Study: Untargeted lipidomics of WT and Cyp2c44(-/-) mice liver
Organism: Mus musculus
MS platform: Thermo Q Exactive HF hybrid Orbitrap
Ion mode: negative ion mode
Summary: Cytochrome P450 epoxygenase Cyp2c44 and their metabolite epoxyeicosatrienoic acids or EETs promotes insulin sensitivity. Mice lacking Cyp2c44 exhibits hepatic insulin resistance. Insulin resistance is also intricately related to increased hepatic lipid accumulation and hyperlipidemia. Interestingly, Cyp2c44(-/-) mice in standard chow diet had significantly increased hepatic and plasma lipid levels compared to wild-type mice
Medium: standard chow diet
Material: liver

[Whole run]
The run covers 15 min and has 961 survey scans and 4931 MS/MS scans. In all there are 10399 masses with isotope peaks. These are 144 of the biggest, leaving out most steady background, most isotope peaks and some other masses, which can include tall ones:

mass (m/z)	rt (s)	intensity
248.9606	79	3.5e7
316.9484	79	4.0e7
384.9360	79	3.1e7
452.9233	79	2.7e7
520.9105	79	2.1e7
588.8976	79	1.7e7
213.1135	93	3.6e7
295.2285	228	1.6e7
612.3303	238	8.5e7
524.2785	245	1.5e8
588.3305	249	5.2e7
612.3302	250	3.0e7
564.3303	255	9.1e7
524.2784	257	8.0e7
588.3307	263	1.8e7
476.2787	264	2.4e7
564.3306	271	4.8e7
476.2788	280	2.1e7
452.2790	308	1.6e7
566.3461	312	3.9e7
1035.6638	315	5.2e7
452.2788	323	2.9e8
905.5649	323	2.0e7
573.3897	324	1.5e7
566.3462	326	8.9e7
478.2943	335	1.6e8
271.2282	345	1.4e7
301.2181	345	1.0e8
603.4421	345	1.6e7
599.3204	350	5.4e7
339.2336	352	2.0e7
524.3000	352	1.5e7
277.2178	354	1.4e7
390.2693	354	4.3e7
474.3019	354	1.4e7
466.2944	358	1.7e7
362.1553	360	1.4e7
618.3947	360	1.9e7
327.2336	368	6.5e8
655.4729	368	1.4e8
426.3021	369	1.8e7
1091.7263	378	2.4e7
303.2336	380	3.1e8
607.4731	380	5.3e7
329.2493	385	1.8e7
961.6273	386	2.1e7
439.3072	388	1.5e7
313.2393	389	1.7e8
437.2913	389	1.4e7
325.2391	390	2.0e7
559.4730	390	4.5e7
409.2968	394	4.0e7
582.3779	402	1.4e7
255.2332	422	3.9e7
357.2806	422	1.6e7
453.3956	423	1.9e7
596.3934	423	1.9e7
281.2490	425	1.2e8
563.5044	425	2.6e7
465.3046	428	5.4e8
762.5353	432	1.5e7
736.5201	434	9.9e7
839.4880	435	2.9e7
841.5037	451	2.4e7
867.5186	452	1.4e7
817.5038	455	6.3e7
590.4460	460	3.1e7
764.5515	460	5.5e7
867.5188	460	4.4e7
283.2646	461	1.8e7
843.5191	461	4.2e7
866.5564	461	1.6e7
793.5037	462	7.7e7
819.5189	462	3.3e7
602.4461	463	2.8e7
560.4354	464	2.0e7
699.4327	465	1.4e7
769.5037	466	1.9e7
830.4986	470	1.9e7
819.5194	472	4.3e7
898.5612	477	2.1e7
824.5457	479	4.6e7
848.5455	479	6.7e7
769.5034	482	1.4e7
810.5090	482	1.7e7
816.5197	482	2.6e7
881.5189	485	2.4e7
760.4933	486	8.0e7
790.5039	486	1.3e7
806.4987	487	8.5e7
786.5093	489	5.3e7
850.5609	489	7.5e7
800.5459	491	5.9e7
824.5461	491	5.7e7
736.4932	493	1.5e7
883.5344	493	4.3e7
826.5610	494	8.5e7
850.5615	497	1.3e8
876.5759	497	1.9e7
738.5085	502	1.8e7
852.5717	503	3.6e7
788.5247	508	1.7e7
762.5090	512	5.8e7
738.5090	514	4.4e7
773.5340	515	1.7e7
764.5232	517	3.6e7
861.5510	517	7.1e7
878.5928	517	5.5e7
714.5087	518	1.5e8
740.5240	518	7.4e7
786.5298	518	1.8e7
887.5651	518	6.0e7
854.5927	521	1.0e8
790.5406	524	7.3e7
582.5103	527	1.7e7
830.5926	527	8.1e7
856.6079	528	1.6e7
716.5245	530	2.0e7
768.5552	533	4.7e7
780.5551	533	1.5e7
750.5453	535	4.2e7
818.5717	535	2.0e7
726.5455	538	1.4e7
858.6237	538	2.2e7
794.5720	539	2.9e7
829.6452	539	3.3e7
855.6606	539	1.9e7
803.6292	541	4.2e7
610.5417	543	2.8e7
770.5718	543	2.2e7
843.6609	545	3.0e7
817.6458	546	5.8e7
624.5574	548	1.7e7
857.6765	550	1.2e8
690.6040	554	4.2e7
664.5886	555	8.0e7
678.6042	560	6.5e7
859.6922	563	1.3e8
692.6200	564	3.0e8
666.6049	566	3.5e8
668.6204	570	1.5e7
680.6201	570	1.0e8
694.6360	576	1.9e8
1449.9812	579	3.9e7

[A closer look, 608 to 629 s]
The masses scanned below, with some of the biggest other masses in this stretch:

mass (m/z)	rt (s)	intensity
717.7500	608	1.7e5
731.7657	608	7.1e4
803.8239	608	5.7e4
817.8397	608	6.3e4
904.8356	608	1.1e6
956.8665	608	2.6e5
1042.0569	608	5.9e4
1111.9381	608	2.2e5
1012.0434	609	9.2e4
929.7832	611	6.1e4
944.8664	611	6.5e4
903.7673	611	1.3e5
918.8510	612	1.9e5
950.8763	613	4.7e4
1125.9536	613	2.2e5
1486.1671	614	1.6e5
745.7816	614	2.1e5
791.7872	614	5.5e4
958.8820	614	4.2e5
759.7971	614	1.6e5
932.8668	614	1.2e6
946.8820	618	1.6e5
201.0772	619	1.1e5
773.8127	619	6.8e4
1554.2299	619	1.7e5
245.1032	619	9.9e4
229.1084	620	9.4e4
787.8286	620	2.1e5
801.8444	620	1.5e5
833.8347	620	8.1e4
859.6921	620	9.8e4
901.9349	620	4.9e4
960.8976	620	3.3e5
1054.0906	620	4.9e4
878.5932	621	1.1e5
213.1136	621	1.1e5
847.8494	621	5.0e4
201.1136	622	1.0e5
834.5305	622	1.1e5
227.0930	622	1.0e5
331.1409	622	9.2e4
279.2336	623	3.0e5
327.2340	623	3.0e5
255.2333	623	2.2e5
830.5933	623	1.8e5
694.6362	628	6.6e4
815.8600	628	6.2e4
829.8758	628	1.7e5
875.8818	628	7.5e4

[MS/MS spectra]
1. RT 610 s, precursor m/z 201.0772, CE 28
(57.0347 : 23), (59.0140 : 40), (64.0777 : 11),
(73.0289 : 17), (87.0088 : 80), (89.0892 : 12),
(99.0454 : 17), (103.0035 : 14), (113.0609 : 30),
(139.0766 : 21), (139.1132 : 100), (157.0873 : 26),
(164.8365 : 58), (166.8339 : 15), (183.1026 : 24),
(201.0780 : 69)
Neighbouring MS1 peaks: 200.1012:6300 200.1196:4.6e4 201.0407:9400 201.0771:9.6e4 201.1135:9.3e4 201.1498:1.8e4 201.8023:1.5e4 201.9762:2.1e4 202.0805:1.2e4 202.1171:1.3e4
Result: Best ion formula, uncertain: C9H13O5-. This spectrum alone may not be enough to confirm it. (p = 0.71) The spectrum may be mixed.
Peak formulas, by exact mass: 57.0347 C3H5O- | 59.0140 C2H3O2- | 73.0289 C3H5O2- | 87.0088 C3H3O3- | 99.0454 C5H7O2- | 103.0035 C3H3O4- | 113.0609 C6H9O2- | 139.0766 C8H11O2- | 157.0873 C8H13O3- | 201.0780 C9H13O5- precursor

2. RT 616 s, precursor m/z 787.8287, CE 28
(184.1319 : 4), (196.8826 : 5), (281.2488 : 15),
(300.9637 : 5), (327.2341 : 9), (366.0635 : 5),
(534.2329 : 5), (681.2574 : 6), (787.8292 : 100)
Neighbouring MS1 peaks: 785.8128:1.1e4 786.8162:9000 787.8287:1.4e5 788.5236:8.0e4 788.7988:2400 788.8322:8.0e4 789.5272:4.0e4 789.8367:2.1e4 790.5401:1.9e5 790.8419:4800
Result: Best ion formula, uncertain: C54H107O2-.

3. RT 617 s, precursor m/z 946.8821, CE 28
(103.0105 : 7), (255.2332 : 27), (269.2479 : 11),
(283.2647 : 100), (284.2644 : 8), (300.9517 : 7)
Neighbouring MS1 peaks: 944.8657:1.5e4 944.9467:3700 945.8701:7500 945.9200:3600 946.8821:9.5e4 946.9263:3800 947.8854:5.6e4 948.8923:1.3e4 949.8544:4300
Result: Best ion formula, uncertain: C60H116NO6-. (p = 0.90). Class: Fatty Acyls.
Peak formulas, by exact mass: 255.2332 C16H31O2- | 269.2479 C17H33O2- | 283.2647 C18H35O2-
Structure candidates for C60H117NO6 [M-H]-, most likely first: 2-[bis(2-octadecanoyloxyethyl)amino]ethyl octadecanoate, CCCCCCCCCCCCCCCCCC(=O)OCCN(CCOC(=O)CCCCCCCCCCCCCCCCC)CCOC(=O)CCCCCCCCCCCCCCCCC 22% | something else 78%

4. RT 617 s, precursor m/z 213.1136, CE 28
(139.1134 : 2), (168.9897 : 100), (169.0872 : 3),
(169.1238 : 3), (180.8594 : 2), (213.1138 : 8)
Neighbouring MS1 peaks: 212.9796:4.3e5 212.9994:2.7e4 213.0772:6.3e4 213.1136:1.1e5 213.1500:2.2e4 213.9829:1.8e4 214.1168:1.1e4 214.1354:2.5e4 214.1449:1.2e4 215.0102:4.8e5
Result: Best ion formula, uncertain: C11H17O4-. This ion alone may not settle the call. Much of the strong signal is not assigned to this ion. The spectrum may be mixed.

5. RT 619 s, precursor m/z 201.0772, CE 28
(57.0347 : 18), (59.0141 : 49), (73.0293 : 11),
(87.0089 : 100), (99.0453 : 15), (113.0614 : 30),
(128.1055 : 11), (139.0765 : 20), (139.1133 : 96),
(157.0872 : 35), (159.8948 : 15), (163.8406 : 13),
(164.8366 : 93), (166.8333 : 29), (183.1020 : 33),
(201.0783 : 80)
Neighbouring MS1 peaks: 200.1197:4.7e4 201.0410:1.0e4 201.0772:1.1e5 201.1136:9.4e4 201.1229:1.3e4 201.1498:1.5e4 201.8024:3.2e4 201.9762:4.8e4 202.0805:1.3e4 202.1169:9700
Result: Best ion formula, uncertain: C9H13O5-. This spectrum alone may not be enough to confirm it. The spectrum may be mixed.

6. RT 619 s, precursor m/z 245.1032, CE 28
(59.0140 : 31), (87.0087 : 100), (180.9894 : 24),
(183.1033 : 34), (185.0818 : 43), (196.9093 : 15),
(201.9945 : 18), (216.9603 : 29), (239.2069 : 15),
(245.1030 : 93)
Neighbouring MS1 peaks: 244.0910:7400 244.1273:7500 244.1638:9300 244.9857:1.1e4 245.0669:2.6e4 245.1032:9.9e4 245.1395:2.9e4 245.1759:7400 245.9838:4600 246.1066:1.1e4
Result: Composition C11H17O6-; not identified further. (p = 1.00).
Peak formulas, by exact mass: 59.0140 C2H3O2- | 87.0087 C3H3O3- | 183.1033 C10H15O3- | 185.0818 C9H13O4- | 245.1030 C11H17O6- precursor

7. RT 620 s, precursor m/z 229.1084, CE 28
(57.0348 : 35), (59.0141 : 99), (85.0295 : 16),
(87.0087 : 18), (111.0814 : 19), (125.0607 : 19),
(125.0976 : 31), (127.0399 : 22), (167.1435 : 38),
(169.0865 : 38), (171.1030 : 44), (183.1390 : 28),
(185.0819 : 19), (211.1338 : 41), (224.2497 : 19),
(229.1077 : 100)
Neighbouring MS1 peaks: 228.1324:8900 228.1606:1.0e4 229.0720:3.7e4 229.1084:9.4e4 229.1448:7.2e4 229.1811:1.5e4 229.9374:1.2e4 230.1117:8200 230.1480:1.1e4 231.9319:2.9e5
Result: Composition C11H17O5-; not identified further. (p = 0.98).
Peak formulas, by exact mass: 57.0348 C3H5O- | 59.0141 C2H3O2- | 85.0295 C4H5O2- | 87.0087 C3H3O3- | 111.0814 C7H11O- | 125.0607 C7H9O2- | 125.0976 C8H13O- | 127.0399 C6H7O3- | 169.0865 C9H13O3- | 171.1030 C9H15O3- | 185.0819 C9H13O4- | 229.1077 C11H17O5- precursor

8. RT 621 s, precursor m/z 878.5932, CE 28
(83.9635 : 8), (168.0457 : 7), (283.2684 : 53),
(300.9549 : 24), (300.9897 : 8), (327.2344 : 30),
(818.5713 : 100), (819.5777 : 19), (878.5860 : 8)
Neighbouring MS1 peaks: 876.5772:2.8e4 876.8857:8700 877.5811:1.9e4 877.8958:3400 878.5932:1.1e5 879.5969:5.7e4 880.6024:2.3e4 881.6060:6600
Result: Likely formula C48H84NO8P ([M+HCOO]-, ion C49H85NO10P-). (p = 0.99). Class: Glycerophospholipids.
Peak formulas, by exact mass: 168.0457 C11H6NO- | 327.2344 C22H31O2- | 818.5713 C47H81NO8P- | 819.5777 C47H82NO8P-• | 878.5860 C49H85NO10P- precursor

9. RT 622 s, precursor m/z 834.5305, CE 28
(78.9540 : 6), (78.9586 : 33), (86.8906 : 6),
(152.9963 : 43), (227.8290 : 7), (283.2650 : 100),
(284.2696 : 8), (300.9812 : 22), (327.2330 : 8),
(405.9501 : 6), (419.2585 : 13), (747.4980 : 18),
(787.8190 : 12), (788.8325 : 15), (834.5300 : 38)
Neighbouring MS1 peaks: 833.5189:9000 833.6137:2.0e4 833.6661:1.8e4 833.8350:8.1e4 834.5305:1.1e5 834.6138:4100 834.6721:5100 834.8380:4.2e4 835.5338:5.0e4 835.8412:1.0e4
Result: Composition C46H77NO10P-; not identified further. (p = 0.98). Class: Glycerophospholipids.
Peak formulas, by exact mass: 78.9586 O3P- | 152.9963 C3H6O5P- | 283.2650 C18H35O2- | 327.2330 C22H31O2- | 747.4980 C43H72O8P- | 834.5300 C46H77NO10P- precursor

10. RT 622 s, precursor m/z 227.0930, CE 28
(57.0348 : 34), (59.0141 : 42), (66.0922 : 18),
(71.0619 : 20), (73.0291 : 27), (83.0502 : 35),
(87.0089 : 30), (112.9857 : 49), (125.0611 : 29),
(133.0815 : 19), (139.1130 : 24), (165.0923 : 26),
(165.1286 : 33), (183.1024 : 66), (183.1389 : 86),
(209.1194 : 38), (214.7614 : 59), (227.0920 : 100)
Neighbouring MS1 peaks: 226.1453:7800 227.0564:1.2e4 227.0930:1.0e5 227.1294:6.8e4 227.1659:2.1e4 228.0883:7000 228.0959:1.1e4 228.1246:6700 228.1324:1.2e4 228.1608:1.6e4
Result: Best ion formula, uncertain: C11H15O5-. The spectrum may be mixed.

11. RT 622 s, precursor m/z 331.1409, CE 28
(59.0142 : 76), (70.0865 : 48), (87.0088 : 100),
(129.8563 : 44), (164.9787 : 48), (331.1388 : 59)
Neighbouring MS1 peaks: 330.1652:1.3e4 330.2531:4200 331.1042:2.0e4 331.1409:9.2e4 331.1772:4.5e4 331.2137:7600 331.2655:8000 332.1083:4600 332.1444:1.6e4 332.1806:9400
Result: Best ion formula, uncertain: C15H23O8-. (p = 0.53).
Peak formulas, by exact mass: 59.0142 C2H3O2- | 87.0088 C3H3O3- | 331.1388 C15H23O8- precursor

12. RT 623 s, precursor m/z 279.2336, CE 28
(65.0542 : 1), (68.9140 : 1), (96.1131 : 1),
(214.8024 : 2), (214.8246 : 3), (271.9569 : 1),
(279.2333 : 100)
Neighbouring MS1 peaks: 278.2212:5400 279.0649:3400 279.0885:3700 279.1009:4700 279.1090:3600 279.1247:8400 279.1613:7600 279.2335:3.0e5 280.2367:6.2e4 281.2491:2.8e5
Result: Best ion formula, uncertain: C18H31O2-. Possibly formed in the source.

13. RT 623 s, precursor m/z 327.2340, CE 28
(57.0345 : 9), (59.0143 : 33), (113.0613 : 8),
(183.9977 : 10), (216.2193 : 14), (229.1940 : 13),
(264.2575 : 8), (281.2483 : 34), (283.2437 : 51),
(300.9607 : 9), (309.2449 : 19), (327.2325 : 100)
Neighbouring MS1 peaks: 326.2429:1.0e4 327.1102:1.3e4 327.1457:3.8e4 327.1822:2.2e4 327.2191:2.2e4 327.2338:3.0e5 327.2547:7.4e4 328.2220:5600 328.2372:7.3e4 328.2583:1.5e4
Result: Composition C22H31O2-; not identified further. Possibly formed in the source.

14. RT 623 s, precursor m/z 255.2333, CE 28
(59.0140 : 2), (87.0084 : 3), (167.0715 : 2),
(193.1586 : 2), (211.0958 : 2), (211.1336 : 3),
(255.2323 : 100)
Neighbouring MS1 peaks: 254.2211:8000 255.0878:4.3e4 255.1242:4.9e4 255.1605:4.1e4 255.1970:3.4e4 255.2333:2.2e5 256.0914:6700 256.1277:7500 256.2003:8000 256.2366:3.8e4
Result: Best ion formula, uncertain: C16H31O2-.

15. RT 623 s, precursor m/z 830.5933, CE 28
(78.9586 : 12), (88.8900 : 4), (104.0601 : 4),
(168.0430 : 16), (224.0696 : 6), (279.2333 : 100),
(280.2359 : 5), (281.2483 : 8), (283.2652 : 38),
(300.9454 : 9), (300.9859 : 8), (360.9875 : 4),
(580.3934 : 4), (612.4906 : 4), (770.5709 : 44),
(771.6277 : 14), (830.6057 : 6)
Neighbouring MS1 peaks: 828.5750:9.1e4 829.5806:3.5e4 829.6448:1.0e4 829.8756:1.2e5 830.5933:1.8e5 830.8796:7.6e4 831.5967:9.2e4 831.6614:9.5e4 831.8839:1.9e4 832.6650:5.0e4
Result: phosphatidylcholine; PC 18:0_18:2; C44H84NO8P; [M+HCOO]-. Double-bond positions are not determined.
Peak formulas, by exact mass: 78.9586 O3P- | 168.0430 C4H11NO4P- | 224.0696 C7H15NO5P- | 279.2333 C18H31O2- | 281.2483 C18H33O2- | 283.2652 C18H35O2- | 770.5709 C43H81NO8P-

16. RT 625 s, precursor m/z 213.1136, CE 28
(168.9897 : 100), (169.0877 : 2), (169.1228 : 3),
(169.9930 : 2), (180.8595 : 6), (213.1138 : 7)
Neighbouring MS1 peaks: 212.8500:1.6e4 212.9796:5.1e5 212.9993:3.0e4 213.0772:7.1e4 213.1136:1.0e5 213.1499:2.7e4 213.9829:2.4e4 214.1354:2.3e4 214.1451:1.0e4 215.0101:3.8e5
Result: Best ion formula, uncertain: C11H17O4-. Possibly formed in the source. Much of the strong signal is not assigned to this ion. The spectrum may be mixed.

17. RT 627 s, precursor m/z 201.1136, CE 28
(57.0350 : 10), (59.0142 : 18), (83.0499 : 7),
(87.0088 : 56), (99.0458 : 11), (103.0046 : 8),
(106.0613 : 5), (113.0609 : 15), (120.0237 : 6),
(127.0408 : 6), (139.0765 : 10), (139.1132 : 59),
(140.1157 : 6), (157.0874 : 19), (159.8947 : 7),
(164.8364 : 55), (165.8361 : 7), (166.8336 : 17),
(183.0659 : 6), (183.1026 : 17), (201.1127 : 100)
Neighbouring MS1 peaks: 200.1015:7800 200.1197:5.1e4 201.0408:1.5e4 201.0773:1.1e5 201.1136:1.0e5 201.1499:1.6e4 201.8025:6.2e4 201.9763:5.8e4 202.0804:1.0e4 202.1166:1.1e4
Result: Composition C10H17O4-; not identified further. (p = 0.97).
Peak formulas, by exact mass: 57.0350 C3H5O- | 59.0142 C2H3O2- | 83.0499 C5H7O- | 87.0088 C3H3O3- | 99.0458 C5H7O2- | 103.0046 C3H3O4- | 113.0609 C6H9O2- | 127.0408 C6H7O3- | 139.0765 C8H11O2- | 139.1132 C9H15O- | 157.0874 C8H13O3- | 183.1026 C10H15O3- | 201.1127 C10H17O4- precursor

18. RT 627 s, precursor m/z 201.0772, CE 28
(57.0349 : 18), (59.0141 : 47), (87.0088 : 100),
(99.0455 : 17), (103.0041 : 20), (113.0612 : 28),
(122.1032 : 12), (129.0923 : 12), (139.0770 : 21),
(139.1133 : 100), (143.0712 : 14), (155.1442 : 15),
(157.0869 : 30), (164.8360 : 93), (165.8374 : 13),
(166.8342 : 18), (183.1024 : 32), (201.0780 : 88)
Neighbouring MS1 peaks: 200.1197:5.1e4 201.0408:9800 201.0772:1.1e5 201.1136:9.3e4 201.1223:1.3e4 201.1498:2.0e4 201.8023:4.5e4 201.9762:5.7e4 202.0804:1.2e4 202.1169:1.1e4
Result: Best ion formula, uncertain: C9H13O5-. This spectrum alone may not be enough to confirm it. (p = 0.71) The spectrum may be mixed.
Peak formulas, by exact mass: 57.0349 C3H5O- | 59.0141 C2H3O2- | 87.0088 C3H3O3- | 99.0455 C5H7O2- | 103.0041 C3H3O4- | 113.0612 C6H9O2- | 129.0923 C7H13O2- | 139.0770 C8H11O2- | 143.0712 C7H11O3- | 157.0869 C8H13O3- | 201.0780 C9H13O5- precursor

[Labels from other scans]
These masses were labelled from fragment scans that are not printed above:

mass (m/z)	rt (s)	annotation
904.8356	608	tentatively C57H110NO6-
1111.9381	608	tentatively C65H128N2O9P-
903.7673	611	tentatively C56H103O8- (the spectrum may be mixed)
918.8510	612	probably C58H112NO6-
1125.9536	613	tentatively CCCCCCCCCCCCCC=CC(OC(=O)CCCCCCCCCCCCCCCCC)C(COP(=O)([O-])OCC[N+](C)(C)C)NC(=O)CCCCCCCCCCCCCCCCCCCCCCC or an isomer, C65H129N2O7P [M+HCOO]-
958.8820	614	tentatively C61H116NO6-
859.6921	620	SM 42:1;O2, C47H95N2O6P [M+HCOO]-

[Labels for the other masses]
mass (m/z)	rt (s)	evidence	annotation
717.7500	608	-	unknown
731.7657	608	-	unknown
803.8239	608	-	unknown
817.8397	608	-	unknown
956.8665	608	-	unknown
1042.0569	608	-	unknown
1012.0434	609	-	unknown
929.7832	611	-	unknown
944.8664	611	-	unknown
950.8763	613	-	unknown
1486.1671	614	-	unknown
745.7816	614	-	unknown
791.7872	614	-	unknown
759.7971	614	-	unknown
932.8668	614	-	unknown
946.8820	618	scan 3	tentatively C60H116NO6-
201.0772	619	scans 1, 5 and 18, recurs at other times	tentatively C9H13O5- (the spectrum may be mixed) (perhaps background, or a peak's tail)
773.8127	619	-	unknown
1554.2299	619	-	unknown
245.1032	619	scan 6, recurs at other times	C11H17O6- (perhaps background, or a peak's tail)
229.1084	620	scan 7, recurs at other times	C11H17O5- (perhaps background, or a peak's tail)
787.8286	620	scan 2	tentatively C54H107O2-
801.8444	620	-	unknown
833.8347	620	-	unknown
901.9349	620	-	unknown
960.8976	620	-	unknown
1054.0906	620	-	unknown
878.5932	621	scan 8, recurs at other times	probably C48H84NO8P [M+HCOO]- (perhaps background, or a peak's tail)
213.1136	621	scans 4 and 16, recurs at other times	tentatively C11H17O4- (the spectrum may be mixed) (perhaps background, or a peak's tail)
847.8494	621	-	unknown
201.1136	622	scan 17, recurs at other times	C10H17O4- (perhaps background, or a peak's tail)
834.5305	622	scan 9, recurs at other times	C46H77NO10P- (perhaps background, or a peak's tail)
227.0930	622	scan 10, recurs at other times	tentatively C11H15O5- (the spectrum may be mixed) (perhaps background, or a peak's tail)
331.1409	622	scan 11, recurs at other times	tentatively C15H23O8- (perhaps background, or a peak's tail)
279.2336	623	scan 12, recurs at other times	tentatively C18H31O2- (perhaps background, or a peak's tail)
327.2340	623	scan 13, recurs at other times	probably C22H31O2- (perhaps background, or a peak's tail)
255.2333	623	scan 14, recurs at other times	tentatively C16H31O2- (perhaps background, or a peak's tail)
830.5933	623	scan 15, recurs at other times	PC 18:0_18:2, C44H84NO8P [M+HCOO]- (perhaps background, or a peak's tail)
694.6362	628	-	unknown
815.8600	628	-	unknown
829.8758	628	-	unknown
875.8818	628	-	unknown